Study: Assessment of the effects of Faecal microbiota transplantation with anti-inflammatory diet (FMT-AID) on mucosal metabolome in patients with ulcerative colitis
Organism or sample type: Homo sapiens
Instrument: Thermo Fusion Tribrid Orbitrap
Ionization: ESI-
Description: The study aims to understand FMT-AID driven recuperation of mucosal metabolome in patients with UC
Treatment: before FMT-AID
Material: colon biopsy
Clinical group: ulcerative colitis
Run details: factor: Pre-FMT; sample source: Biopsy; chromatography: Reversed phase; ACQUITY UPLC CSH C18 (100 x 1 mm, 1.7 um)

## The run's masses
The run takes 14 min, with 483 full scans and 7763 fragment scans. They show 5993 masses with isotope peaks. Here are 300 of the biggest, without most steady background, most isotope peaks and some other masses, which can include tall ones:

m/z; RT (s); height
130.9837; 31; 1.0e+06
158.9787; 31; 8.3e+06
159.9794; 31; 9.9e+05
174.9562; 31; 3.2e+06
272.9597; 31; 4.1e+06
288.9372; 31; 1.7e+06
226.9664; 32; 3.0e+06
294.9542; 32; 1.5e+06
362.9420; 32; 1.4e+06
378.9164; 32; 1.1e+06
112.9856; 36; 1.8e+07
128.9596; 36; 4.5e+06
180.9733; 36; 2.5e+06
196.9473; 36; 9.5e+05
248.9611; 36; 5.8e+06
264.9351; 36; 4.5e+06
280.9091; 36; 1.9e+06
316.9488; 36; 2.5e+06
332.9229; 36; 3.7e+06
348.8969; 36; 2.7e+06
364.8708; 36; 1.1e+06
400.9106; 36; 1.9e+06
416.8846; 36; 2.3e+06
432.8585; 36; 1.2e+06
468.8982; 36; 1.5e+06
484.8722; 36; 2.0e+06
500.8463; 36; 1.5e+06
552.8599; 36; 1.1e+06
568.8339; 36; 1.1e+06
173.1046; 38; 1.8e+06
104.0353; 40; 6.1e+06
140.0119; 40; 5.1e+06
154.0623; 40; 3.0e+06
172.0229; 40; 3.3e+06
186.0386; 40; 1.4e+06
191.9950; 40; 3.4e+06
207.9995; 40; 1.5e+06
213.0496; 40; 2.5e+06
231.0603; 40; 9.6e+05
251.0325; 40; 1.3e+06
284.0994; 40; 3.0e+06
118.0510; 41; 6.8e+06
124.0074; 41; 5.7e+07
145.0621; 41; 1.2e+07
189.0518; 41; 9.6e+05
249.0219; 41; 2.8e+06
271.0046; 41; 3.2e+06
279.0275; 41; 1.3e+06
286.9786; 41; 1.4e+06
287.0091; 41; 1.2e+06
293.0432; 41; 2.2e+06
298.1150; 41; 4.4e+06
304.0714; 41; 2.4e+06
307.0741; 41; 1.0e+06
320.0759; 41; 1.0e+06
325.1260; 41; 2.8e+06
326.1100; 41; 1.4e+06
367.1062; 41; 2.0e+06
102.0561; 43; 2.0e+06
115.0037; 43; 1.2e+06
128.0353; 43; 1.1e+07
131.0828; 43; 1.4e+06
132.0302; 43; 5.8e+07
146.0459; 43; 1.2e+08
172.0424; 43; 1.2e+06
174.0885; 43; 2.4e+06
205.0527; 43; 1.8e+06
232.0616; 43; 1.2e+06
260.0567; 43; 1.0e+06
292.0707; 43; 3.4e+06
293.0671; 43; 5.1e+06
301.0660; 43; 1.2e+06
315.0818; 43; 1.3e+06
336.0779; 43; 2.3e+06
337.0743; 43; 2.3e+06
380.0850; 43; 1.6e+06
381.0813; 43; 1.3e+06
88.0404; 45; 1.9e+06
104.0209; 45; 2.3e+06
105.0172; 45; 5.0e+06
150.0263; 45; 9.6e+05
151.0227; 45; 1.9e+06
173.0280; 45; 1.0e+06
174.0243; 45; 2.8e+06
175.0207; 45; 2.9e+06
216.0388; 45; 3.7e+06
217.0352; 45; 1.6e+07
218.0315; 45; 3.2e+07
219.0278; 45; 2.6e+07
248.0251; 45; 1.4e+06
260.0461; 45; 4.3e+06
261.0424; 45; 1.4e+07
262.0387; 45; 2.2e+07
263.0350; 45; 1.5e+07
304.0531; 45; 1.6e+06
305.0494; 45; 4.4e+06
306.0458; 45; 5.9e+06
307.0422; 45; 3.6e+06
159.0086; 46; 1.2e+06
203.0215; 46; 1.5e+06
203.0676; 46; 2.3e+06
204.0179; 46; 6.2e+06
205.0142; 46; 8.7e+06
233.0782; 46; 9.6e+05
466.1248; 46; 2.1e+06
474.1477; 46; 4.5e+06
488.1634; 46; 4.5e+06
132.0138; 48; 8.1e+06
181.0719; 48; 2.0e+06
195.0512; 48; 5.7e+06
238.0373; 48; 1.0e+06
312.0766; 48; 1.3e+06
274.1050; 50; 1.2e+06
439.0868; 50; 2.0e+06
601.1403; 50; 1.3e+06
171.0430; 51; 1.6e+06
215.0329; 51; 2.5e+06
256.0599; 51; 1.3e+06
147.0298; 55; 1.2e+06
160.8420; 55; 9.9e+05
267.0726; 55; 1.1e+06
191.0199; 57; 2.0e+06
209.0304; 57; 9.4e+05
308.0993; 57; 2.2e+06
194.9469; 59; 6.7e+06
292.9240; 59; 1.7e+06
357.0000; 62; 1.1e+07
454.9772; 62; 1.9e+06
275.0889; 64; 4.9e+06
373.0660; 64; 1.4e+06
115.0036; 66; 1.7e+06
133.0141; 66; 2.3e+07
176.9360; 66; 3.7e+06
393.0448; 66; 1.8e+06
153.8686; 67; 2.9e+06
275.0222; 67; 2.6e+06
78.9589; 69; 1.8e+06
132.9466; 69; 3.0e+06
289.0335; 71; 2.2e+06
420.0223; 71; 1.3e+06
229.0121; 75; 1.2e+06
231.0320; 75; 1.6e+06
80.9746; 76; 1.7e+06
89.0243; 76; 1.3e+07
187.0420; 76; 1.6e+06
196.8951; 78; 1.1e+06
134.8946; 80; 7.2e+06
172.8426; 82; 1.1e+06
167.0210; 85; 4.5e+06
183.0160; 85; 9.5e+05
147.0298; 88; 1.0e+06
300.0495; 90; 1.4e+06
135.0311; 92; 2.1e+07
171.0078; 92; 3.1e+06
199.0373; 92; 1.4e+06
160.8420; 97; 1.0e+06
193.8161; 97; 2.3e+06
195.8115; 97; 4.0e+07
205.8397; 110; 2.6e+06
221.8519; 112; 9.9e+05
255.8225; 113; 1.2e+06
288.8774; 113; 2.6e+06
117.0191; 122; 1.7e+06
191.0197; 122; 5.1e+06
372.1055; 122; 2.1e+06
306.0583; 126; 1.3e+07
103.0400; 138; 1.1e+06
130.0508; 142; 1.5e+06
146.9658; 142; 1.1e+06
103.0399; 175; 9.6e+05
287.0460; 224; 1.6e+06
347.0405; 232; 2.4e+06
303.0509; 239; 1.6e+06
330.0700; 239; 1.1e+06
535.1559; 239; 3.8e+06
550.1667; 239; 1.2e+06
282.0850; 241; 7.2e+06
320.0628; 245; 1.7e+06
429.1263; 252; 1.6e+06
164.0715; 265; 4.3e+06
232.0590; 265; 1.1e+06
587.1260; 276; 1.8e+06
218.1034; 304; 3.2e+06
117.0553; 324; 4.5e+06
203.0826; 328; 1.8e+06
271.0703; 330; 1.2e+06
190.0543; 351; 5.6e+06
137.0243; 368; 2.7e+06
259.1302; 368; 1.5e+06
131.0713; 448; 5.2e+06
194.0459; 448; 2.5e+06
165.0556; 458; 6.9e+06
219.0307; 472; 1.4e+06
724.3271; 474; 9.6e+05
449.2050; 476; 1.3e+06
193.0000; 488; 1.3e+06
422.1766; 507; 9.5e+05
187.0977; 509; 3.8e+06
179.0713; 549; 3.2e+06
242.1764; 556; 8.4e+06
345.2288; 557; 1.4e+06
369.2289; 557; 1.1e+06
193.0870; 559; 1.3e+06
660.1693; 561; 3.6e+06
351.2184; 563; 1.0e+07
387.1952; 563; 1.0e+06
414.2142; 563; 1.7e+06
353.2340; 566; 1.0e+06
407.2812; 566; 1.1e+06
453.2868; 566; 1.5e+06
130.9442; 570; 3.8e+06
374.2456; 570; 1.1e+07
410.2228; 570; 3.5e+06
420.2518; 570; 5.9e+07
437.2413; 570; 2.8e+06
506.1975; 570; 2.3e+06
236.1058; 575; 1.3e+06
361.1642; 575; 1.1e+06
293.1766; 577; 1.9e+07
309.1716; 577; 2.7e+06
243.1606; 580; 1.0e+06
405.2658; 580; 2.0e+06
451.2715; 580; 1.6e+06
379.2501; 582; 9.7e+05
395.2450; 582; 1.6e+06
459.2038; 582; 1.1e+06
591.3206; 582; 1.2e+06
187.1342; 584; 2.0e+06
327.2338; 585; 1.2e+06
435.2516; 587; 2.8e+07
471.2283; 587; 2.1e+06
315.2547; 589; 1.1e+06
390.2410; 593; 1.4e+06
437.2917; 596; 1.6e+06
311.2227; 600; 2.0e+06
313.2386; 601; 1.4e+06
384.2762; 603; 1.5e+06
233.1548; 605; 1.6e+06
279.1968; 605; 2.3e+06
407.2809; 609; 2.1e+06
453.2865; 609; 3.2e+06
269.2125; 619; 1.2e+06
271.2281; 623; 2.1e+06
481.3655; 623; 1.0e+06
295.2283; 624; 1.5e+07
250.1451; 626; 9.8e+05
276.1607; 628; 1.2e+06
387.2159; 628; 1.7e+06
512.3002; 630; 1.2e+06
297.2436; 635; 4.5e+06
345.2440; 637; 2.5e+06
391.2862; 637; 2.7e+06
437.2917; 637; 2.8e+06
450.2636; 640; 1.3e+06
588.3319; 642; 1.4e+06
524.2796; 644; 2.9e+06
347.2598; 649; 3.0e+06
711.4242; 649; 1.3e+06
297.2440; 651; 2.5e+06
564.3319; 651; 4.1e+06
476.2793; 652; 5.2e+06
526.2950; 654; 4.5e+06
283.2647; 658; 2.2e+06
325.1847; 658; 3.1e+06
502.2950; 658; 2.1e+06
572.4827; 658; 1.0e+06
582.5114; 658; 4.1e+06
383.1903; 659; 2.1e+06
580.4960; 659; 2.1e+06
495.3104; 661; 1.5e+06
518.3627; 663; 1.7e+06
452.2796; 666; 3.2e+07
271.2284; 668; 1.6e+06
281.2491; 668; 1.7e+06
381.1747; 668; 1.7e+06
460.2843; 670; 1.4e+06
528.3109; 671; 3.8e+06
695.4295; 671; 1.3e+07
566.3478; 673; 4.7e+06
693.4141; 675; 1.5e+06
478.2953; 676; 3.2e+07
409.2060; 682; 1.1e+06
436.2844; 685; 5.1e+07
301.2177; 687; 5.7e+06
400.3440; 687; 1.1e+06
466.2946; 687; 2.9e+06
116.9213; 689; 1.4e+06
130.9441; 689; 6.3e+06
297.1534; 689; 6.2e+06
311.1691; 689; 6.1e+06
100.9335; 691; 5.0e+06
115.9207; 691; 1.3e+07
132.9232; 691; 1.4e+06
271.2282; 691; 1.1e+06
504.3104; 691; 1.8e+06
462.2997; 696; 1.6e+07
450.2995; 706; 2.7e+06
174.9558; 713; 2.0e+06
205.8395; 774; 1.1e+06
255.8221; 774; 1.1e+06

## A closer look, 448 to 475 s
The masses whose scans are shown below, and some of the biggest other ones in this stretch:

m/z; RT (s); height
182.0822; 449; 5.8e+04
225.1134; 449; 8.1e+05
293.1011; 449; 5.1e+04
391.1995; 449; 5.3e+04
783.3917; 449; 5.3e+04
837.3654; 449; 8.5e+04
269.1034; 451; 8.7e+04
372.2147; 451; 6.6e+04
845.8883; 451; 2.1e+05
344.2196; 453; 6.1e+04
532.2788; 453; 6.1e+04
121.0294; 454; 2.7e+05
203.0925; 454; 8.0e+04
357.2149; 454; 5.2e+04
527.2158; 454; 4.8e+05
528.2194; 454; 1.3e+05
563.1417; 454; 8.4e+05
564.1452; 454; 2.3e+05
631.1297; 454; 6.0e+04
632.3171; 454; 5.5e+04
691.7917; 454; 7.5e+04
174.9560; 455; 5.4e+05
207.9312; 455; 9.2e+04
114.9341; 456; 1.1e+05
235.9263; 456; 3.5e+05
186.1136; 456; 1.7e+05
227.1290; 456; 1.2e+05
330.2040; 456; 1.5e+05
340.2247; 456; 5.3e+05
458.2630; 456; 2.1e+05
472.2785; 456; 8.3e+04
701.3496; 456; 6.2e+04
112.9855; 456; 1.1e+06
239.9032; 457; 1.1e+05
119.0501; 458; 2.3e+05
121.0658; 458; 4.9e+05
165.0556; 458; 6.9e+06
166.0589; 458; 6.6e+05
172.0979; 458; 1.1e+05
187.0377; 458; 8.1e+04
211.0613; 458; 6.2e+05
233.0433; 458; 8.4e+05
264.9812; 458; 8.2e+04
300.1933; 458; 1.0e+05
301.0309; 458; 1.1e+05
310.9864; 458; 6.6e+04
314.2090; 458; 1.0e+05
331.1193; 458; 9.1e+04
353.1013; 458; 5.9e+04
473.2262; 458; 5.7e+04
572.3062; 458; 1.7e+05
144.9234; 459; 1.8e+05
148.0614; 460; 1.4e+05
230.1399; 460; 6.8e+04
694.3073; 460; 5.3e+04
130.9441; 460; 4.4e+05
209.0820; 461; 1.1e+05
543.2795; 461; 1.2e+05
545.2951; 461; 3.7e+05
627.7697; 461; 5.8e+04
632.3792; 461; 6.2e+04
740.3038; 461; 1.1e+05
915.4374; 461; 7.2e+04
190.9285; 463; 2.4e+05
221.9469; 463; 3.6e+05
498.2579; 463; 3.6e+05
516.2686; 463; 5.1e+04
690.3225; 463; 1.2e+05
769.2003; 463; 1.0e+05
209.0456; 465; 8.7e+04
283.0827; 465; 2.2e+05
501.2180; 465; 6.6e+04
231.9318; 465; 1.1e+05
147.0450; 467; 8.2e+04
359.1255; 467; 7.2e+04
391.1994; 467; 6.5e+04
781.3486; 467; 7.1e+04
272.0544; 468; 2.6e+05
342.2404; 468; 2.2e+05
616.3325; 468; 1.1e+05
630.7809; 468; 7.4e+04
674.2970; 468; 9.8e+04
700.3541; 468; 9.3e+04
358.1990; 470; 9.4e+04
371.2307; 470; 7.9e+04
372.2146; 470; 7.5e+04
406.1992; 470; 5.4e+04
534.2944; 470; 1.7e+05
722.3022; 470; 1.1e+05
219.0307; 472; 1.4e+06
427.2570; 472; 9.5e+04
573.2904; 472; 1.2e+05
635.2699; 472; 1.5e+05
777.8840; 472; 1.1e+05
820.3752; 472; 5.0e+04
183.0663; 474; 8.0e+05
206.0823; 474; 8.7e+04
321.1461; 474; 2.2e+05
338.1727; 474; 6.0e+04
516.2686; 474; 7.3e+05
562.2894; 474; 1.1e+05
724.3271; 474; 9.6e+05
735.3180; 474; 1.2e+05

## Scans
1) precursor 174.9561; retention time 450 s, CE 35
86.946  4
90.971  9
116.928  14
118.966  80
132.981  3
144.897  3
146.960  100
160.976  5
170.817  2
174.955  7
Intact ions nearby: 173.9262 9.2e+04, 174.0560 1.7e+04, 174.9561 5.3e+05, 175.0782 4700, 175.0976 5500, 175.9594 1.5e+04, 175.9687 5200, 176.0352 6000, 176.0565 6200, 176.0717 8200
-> Reads as calcium adduct ion (CaC3H3O6-).

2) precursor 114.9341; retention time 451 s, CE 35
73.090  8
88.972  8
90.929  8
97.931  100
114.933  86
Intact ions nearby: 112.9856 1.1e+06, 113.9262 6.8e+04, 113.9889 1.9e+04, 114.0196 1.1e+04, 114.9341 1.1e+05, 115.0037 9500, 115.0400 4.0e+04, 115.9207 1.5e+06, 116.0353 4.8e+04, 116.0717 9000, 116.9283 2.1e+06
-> Reads as inorganic or metal-containing ion.

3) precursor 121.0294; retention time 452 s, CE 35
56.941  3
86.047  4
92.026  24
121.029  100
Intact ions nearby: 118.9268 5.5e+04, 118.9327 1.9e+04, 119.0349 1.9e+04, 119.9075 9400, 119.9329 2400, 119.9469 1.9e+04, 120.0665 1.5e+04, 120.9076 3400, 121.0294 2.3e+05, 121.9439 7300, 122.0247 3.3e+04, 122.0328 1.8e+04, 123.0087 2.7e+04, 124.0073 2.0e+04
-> Likely formula C7H6O2 ([M-H]-, ion C7H5O2-).

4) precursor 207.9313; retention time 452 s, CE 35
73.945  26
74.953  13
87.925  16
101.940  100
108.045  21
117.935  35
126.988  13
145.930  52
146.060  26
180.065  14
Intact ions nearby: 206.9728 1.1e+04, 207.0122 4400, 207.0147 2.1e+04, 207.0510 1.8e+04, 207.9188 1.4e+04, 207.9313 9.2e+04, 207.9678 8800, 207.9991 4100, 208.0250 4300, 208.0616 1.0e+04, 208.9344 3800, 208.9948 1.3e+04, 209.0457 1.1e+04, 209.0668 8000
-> Reads as inorganic or metal-containing ion.

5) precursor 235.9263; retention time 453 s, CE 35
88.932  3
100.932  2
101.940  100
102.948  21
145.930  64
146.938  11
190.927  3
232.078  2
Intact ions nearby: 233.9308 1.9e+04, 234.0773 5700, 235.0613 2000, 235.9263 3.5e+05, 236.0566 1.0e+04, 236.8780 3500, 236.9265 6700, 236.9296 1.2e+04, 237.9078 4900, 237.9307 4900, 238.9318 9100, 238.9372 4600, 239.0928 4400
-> Reads as inorganic or metal-containing ion.

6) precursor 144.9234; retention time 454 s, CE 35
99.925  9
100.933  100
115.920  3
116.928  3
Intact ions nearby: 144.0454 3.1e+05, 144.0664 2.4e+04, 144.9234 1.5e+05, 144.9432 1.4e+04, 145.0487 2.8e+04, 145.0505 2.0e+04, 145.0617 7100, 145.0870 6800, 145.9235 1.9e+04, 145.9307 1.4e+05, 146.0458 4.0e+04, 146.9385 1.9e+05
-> Reads as inorganic or metal-containing ion.

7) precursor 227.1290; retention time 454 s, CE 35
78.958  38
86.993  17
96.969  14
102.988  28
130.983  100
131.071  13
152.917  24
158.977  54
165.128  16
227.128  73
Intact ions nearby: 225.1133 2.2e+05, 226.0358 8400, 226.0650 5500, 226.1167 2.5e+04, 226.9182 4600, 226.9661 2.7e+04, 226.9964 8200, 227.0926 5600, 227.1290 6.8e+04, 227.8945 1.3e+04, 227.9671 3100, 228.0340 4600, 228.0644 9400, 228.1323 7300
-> Tentative composition C12H19O4-. Some main peaks are unassigned, so the spectrum may be mixed.

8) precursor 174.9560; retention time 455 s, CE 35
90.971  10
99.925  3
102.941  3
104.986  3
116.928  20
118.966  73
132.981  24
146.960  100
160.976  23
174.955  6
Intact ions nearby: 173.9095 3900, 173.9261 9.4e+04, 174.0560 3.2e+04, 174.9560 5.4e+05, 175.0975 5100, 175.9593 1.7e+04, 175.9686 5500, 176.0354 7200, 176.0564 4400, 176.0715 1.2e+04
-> Reads as calcium adduct ion (CaC3H3O6-).

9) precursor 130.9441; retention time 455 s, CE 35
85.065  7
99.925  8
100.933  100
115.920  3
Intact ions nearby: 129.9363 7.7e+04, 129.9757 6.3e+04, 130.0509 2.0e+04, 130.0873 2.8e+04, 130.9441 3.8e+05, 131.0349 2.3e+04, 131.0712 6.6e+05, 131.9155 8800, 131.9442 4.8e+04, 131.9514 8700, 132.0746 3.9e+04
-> Reads as inorganic or metal-containing ion. The spectrum may be mixed.

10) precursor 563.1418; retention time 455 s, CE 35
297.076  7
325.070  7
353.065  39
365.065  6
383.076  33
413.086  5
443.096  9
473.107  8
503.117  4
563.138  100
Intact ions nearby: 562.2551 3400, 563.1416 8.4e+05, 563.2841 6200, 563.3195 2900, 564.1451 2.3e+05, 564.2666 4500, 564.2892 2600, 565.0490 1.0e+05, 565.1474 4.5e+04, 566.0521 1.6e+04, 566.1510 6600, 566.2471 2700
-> Ion formula C26H27O14-; adduct and structure open. Class: Flavonoids.

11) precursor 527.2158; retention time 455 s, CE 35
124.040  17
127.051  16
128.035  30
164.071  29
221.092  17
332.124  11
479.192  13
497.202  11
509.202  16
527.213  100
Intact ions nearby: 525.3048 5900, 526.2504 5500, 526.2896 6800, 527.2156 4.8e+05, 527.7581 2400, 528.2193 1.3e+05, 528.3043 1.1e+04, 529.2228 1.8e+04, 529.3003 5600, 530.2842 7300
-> Likely formula C26H32N4O8 ([M-H]-, ion C26H31N4O8-). Class: Polypeptides.
Structure candidates for C26H32N4O8 [M-H]-, most likely first: NC(Cc1ccccc1)C(=O)NC(CCC(=O)O)C(=O)NC(CO)C(=O)NC(Cc1ccccc1)C(=O)O (in silico), p=18% | not listed, p=82%

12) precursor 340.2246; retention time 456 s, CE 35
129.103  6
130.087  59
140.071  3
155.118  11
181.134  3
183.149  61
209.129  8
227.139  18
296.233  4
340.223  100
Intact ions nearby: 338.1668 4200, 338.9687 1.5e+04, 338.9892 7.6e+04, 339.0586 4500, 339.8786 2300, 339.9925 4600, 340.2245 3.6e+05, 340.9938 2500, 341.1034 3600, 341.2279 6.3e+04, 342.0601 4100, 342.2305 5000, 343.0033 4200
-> [M-H]- of diprotin A (C17H31N3O4); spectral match. CCC(C)C(N)C(=O)N1CCCC1C(=O)NC(C(=O)O)C(C)CC No standard was run, so an isomer is possible.

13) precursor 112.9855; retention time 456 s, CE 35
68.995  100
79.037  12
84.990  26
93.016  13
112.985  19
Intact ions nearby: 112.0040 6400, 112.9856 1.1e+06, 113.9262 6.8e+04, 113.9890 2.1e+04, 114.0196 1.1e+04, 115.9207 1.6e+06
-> Losses from the precursor: CO to 84.990, CO2 to 68.995. Likely Trifluoroacetic acid, O=C(O)C(F)(F)F (C2HF3O2, [M-H]-).
Structure candidates for C2HF3O2 [M-H]-, most likely first: Trifluoroacetic acid, O=C(O)C(F)(F)F, p=80% | not listed, p=20%

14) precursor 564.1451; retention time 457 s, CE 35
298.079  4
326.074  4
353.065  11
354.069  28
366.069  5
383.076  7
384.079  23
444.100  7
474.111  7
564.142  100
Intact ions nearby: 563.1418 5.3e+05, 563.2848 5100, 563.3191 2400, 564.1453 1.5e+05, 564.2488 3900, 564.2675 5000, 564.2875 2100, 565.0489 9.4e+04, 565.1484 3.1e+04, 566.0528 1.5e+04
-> Losses from the precursor: C6H12O6 to 384.079. Ion formula C26H27O14-; adduct and structure open. The selected precursor is its M+1 isotope peak.

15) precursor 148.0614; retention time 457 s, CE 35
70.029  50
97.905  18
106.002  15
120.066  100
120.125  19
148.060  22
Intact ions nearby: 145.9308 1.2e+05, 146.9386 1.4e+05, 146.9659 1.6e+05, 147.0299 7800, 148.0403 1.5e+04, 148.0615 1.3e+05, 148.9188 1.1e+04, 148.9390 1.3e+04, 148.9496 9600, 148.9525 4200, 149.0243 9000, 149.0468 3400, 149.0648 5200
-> Losses from the precursor: CO to 120.066. Tentative composition C5H10NO4-.

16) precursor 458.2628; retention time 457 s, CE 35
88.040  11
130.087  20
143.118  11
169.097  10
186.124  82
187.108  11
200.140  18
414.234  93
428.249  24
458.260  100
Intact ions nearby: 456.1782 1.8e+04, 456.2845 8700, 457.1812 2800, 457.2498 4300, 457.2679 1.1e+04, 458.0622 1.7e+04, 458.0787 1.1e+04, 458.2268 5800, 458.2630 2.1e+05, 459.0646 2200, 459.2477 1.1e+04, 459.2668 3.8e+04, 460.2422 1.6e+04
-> Likely formula C20H37N5O7 ([M-H]-, ion C20H36N5O7-).

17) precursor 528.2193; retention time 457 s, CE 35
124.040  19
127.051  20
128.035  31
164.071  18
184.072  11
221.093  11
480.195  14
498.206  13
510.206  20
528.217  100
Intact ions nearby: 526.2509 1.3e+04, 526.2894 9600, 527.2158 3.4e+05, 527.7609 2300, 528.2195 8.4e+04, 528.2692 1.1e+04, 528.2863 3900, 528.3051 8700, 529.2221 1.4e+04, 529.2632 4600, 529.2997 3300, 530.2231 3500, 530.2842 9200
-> Losses from the precursor: H2O to 510.206, CH2O to 498.206. Likely formula C26H32N4O8 ([M-H]-, ion C26H31N4O8-). The selected precursor is its M+1 isotope peak.

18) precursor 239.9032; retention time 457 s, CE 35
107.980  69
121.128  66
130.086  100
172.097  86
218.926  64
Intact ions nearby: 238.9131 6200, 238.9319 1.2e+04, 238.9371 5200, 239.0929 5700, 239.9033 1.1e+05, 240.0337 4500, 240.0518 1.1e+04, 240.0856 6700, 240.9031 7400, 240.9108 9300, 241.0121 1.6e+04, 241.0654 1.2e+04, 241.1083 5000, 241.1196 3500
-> Tentative composition C6HCl3NO3-. A better scan would help confirm this. Some main peaks are unassigned, so the spectrum may be mixed.

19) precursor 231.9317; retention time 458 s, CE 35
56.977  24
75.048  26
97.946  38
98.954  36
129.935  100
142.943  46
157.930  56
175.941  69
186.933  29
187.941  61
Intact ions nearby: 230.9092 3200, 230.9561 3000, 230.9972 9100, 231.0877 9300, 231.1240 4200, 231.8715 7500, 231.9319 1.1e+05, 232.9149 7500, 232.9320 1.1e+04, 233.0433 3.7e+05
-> Reads as inorganic or metal-containing ion.

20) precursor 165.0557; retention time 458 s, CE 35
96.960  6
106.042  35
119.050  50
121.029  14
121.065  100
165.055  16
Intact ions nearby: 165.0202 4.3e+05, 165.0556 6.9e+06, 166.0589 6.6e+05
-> Putatively 3-(3-Hydroxyphenyl)propionic acid (C9H10O3, [M-H]-): O=C(O)CCc1cccc(O)c1

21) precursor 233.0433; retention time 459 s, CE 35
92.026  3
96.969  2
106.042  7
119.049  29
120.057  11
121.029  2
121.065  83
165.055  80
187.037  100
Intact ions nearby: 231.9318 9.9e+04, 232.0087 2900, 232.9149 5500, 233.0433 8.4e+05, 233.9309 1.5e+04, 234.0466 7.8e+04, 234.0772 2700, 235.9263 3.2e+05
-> Comes out with scan 20, and the two masses fit one molecule, C9H10O3, as [M-H]- there and [M-H+HCOONa]- here. That would make the ion C10H10NaO5-.

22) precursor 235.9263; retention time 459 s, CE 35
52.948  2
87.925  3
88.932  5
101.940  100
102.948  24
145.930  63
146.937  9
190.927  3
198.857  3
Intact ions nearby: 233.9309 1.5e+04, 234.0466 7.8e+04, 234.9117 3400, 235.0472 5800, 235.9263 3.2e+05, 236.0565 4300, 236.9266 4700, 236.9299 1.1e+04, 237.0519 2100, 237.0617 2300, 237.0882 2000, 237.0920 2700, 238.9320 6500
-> Reads as inorganic or metal-containing ion.

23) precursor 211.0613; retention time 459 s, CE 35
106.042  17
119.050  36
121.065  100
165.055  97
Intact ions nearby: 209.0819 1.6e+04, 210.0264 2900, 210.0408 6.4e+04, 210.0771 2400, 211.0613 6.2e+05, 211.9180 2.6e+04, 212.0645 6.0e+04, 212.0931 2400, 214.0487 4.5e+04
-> Appears at about the same time as scan 20, and together they fit one molecule, C9H10O3, as [M-H]- there and [M+HCOO]- here. That would make the ion C10H11O5-.

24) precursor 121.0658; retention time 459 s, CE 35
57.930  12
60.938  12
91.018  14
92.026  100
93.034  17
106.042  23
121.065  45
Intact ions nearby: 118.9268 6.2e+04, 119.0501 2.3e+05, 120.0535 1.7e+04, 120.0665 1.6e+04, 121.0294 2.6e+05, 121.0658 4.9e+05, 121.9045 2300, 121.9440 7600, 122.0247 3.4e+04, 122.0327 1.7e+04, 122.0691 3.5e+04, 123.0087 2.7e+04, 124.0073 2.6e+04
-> Elutes with scan 20, whose fragments include this mass, so it may be a piece formed before the scan. Without that clue: Ion formula C8H9O-; adduct and structure open. May be an in-source fragment.

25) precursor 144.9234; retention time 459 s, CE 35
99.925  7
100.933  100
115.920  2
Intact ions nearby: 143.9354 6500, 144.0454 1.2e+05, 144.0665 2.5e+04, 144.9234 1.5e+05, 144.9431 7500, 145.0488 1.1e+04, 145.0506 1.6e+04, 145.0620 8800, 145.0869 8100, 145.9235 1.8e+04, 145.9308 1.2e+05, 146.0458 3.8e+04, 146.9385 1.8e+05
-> Reads as inorganic or metal-containing ion.

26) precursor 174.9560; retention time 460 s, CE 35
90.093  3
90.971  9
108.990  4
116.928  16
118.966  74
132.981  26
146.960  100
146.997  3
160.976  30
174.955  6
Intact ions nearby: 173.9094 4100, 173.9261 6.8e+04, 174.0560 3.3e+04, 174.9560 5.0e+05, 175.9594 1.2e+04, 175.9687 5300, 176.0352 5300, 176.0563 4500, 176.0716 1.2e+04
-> Reads as calcium adduct ion (CaC3H3O6-).

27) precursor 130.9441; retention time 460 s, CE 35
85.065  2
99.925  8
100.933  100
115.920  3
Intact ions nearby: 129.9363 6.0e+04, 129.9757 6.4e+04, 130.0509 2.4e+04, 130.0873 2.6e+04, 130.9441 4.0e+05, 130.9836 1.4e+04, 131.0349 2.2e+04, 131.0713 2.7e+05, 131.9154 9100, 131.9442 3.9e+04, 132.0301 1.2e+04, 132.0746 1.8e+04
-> Reads as inorganic or metal-containing ion.

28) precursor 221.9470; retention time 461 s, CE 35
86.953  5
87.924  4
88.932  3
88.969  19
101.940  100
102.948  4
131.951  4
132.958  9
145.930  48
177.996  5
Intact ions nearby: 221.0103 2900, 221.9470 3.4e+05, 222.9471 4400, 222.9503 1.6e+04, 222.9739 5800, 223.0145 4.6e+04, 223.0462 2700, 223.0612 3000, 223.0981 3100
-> Reads as inorganic or metal-containing ion.

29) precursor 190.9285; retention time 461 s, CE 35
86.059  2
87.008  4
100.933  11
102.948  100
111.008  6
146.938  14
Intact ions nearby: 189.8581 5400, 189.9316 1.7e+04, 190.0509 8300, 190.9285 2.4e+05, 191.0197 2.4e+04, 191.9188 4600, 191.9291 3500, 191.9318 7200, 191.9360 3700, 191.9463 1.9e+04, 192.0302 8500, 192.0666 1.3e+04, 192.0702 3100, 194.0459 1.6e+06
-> Reads as inorganic or metal-containing ion.

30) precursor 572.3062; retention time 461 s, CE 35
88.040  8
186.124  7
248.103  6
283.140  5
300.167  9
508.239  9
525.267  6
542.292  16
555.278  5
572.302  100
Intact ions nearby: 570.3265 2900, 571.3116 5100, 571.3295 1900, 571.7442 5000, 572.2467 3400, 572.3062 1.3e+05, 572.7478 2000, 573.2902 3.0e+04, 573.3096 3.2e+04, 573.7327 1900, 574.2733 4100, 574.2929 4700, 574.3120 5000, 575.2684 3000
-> Losses from the precursor: CH2O to 542.292. Tentative composition C24H42N7O9-.
Structure candidates for C24H43N7O9 [M-H]-, most likely first: CC(C)CC(NC(=O)C(C)NC(=O)CN)C(=O)NC(C)C(=O)NCC(=O)NC(CO)C(=O)NC(C(=O)O)C(C)C, p=10% | CCC(C)C(NC(=O)C(CCC(N)=O)NC(=O)C(CO)NC(=O)C(NC(=O)CNC(=O)CN)C(C)CC)C(=O)O (in silico), p=4% | CC(C)CC(NC(=O)C(CCC(N)=O)NC(=O)C(N)CO)C(=O)NC(C(=O)NC(C)C(=O)NCC(=O)O)C(C)C, p=3% | not listed, p=83%

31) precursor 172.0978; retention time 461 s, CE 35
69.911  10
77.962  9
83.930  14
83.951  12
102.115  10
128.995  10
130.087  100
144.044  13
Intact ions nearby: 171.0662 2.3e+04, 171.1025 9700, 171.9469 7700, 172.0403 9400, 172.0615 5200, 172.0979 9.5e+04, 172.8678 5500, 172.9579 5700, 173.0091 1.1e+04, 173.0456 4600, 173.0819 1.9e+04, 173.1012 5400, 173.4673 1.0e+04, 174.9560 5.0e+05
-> Losses from the precursor: C2H2O to 130.087. Likely formula C8H15NO3 ([M-H]-, ion C8H14NO3-). Class: Carboxylic acids and derivatives.
Structure candidates for C8H15NO3 [M-H]-, most likely first: 6-Acetamidohexanoic acid, CC(=O)NCCCCCC(=O)O, p=31% | N-acetyl-l-leucine, CC(=O)NC(CC(C)C)C(=O)O, p=8% | N-Acetyl-allo-isoleucine, CCC(C)C(NC(C)=O)C(=O)O, p=7% | not listed, p=54%

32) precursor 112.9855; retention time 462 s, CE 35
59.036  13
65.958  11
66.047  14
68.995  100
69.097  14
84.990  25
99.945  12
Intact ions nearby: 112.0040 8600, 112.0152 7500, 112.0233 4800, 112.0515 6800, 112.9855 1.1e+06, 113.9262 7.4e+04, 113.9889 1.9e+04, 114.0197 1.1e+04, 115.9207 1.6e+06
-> Losses from the precursor: CO to 84.990, CO2 to 68.995. Likely formula C2HF3O2 ([M-H]-, ion C2F3O2-). A better scan would help confirm this.
Structure candidates for C2HF3O2 [M-H]-, most likely first: Trifluoroacetic acid, O=C(O)C(F)(F)F, p=48% | 2,2-difluoro-2-hydroxyacetyl fluoride, O=C(F)C(O)(F)F, p=12% | fluoro 2,2-difluoroacetate, O=C(OF)C(F)F, p=3% | not listed, p=37%

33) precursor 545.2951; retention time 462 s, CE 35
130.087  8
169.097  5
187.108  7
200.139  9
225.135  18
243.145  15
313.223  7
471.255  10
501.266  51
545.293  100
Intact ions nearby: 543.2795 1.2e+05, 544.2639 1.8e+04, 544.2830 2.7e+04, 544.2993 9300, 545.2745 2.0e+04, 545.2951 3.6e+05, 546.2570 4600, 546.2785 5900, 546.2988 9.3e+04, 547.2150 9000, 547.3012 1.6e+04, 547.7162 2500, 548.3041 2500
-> Ion formula C23H41N6O9-; adduct and structure open.

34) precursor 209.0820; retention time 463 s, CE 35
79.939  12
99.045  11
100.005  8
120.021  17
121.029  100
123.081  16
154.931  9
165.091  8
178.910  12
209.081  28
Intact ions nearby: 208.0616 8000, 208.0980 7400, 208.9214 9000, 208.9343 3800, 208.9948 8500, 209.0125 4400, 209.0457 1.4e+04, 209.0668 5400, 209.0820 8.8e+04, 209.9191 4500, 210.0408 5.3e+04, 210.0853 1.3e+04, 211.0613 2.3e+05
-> Likely formula C11H14O4 ([M-H]-, ion C11H13O4-).

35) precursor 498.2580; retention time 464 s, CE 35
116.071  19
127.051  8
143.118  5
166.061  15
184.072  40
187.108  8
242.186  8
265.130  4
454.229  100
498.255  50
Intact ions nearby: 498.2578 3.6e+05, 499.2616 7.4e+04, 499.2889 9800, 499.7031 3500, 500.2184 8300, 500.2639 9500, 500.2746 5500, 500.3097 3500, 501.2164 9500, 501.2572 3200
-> No formula scored well. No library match.

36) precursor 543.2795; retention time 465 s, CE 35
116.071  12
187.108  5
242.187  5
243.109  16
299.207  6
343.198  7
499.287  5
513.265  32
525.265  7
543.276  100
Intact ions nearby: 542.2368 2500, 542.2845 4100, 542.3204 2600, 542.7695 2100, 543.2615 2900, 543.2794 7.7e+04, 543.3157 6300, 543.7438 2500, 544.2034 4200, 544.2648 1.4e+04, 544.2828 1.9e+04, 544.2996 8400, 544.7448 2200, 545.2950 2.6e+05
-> Losses from the precursor: H2O to 525.265, CH2O to 513.265, CO2 to 499.287. No formula scored well. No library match.

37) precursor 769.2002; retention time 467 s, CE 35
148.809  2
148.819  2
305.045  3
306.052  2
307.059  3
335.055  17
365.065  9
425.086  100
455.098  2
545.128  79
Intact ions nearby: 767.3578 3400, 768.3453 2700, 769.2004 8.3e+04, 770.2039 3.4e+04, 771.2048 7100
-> [M-H]- of C37H38O18; a weak lead is COc1cc(C=CC(=O)OC2C(c3c(O)c(C4OC(CO)C(O)C(O)C4O)c(O)c4c(=O)cc(-c5ccc(O)cc5)oc34)OCC(O)C2O)cc(OC)c1O or something close to it. Class: Flavonoids.
Structure candidates for C37H38O18 [M-H]-, most likely first: COc1cc(C=CC(=O)OC2C(c3c(O)c(C4OC(CO)C(O)C(O)C4O)c(O)c4c(=O)cc(-c5ccc(O)cc5)oc34)OCC(O)C2O)cc(OC)c1O, p=6% | COc1cc(C=CC(=O)OC2C(c3c(O)c(C4OCC(O)C(O)C4O)c(O)c4c(=O)cc(-c5ccc(O)cc5)oc34)OC(CO)C(O)C2O)cc(OC)c1O, p=5% | not listed, p=89%

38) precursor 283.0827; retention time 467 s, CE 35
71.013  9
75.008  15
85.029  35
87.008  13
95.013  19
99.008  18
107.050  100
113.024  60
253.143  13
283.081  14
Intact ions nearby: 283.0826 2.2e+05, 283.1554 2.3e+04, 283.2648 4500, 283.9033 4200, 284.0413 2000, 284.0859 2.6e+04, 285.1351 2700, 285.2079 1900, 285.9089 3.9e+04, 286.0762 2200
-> [M-H]- of P-cresol glucuronide (C13H16O7); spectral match. Cc1ccc(OC2OC(C(=O)O)C(O)C(O)C2O)cc1 A positional isomer or stereoisomer could give the same spectrum.

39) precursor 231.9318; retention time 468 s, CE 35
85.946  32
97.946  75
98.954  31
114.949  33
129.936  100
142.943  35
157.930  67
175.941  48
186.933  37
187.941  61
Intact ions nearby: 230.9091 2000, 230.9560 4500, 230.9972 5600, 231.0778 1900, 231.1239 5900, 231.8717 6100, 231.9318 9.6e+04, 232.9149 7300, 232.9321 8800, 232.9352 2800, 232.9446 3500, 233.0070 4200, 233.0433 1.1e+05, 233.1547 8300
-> Reads as inorganic or metal-containing ion.

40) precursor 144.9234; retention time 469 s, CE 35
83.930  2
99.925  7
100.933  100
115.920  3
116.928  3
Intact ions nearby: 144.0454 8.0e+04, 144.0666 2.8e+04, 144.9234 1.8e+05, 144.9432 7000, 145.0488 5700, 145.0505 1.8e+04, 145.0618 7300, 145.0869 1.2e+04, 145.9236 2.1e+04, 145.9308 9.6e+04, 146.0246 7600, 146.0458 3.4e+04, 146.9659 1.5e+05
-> Reads as inorganic or metal-containing ion.

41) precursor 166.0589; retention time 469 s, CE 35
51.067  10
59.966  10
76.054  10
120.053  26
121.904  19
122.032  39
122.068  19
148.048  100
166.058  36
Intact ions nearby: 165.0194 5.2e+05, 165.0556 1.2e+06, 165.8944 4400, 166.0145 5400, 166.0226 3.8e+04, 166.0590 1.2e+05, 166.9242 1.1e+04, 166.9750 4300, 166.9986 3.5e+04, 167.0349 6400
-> Losses from the precursor: H2O to 148.048, CO2 to 122.068, CH2O2 to 120.053. No formula scored well. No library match.

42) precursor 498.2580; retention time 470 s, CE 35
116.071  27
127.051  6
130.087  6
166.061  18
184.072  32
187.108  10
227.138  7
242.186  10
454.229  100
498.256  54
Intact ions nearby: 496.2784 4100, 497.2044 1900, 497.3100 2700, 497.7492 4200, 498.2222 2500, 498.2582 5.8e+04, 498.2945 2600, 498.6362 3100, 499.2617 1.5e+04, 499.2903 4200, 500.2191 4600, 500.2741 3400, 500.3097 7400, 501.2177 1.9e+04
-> Tentative composition C22H36N5O8-. This ion alone may not settle the call.

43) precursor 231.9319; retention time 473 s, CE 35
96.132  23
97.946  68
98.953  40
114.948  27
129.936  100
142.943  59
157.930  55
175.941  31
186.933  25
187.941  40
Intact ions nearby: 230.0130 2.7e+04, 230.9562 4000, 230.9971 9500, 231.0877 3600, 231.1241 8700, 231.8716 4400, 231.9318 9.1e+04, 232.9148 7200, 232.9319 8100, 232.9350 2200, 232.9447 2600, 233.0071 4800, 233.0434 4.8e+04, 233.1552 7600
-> Reads as inorganic or metal-containing ion.

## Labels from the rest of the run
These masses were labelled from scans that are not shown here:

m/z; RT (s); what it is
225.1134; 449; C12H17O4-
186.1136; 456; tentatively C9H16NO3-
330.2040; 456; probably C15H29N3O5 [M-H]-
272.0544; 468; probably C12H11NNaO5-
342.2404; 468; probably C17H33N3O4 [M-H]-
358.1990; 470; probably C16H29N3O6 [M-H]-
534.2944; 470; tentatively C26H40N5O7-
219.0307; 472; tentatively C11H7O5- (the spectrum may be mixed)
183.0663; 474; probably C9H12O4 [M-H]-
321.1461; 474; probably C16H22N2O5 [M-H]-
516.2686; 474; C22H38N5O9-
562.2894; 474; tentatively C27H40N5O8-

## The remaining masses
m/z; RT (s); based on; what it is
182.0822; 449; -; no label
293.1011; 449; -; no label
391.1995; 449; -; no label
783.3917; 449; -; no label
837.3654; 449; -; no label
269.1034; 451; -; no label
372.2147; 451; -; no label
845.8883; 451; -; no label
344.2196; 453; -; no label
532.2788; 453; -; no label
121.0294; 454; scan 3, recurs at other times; probably C7H6O2 [M-H]- (perhaps background, or a peak's tail)
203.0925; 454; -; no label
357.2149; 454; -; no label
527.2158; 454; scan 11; probably C26H32N4O8 [M-H]-
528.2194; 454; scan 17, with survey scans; probably an isotope peak of 527.2158
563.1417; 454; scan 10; C26H27O14-
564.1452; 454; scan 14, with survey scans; probably an isotope peak of 563.1417
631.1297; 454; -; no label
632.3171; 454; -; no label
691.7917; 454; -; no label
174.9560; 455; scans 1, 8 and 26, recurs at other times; probably a calcium adduct ion (perhaps background, or a peak's tail)
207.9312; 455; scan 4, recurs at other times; probably an inorganic or metal-containing ion (perhaps background, or a peak's tail)
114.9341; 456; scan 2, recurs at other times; probably an inorganic or metal-containing ion (perhaps background, or a peak's tail)
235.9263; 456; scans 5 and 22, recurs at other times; probably an inorganic or metal-containing ion (perhaps background, or a peak's tail)
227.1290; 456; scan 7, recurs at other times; tentatively C12H19O4- (the spectrum may be mixed) (perhaps background, or a peak's tail)
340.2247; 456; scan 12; putatively diprotin A or an isomer, C17H31N3O4 [M-H]-
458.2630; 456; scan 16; probably C20H37N5O7 [M-H]-
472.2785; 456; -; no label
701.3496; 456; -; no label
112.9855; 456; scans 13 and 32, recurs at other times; likely Trifluoroacetic acid, C2HF3O2 [M-H]-, usually a lab contaminant (perhaps background, or a peak's tail)
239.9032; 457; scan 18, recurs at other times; tentatively C6HCl3NO3- (the spectrum may be mixed) (perhaps background, or a peak's tail)
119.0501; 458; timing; probably an in-source fragment of the molecule that gives 165.0556 (putatively 3-(3-Hydroxyphenyl)propionic acid)
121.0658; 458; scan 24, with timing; C8H9O-, probably an in-source fragment of the molecule that gives 165.0556 (putatively 3-(3-Hydroxyphenyl)propionic acid)
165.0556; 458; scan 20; putatively 3-(3-Hydroxyphenyl)propionic acid, C9H10O3 [M-H]-
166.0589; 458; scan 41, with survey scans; probably an isotope peak of 165.0556
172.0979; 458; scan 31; probably C8H15NO3 [M-H]-
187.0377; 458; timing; probably [M+Na-2H]- of the molecule that gives 165.0556 (putatively 3-(3-Hydroxyphenyl)propionic acid)
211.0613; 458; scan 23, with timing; probably [M+HCOO]- of the molecule that gives 165.0556 (putatively 3-(3-Hydroxyphenyl)propionic acid)
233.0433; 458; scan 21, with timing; probably [M-H+HCOONa]- of the molecule that gives 165.0556 (putatively 3-(3-Hydroxyphenyl)propionic acid)
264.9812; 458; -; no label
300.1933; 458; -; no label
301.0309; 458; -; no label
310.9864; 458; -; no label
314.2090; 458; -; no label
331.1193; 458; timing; probably [2M-H]- of the molecule that gives 165.0556 (putatively 3-(3-Hydroxyphenyl)propionic acid)
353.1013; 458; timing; probably [2M+Na-2H]- of the molecule that gives 165.0556 (putatively 3-(3-Hydroxyphenyl)propionic acid)
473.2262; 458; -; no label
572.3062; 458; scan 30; tentatively C24H42N7O9-
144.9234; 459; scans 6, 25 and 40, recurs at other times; probably an inorganic or metal-containing ion (perhaps background, or a peak's tail)
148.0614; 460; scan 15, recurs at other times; tentatively C5H10NO4- (perhaps background, or a peak's tail)
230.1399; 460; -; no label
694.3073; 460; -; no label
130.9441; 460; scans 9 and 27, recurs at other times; probably an inorganic or metal-containing ion (perhaps background, or a peak's tail)
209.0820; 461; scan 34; probably C11H14O4 [M-H]-
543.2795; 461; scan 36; no label
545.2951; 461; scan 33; C23H41N6O9-
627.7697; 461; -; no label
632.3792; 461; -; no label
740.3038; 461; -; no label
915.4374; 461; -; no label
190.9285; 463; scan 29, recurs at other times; probably an inorganic or metal-containing ion (perhaps background, or a peak's tail)
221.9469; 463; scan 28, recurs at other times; probably an inorganic or metal-containing ion (perhaps background, or a peak's tail)
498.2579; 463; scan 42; tentatively C22H36N5O8-
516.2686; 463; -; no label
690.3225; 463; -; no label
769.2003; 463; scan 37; tentatively COc1cc(C=CC(=O)OC2C(c3c(O)c(C4OC(CO)C(O)C(O)C4O)c(O)c4c(=O)cc(-c5ccc(O)cc5)oc34)OCC(O)C2O)cc(OC)c1O or an isomer, C37H38O18 [M-H]-
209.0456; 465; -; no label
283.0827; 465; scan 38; putatively P-cresol glucuronide or an isomer, C13H16O7 [M-H]-
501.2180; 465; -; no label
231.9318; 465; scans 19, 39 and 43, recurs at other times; probably an inorganic or metal-containing ion (perhaps background, or a peak's tail)
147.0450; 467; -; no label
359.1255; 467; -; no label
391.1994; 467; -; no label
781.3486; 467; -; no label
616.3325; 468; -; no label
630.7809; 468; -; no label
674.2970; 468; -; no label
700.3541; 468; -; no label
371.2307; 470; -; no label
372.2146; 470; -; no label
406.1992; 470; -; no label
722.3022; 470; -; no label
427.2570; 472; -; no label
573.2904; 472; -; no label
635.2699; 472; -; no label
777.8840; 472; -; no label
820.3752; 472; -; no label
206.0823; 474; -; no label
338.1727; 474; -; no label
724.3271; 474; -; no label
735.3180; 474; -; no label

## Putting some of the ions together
- At 458 s, 8 masses probably come from one molecule, putatively 3-(3-Hydroxyphenyl)propionic acid (C9H10O3): 165.0556 [M-H]-, 211.0613 [M+HCOO]-, 187.0377 [M+Na-2H]-, 233.0433 [M-H+HCOONa]-, 331.1193 [2M-H]-, 353.1013 [2M+Na-2H]-, 119.0501 fragment and 121.0658 fragment.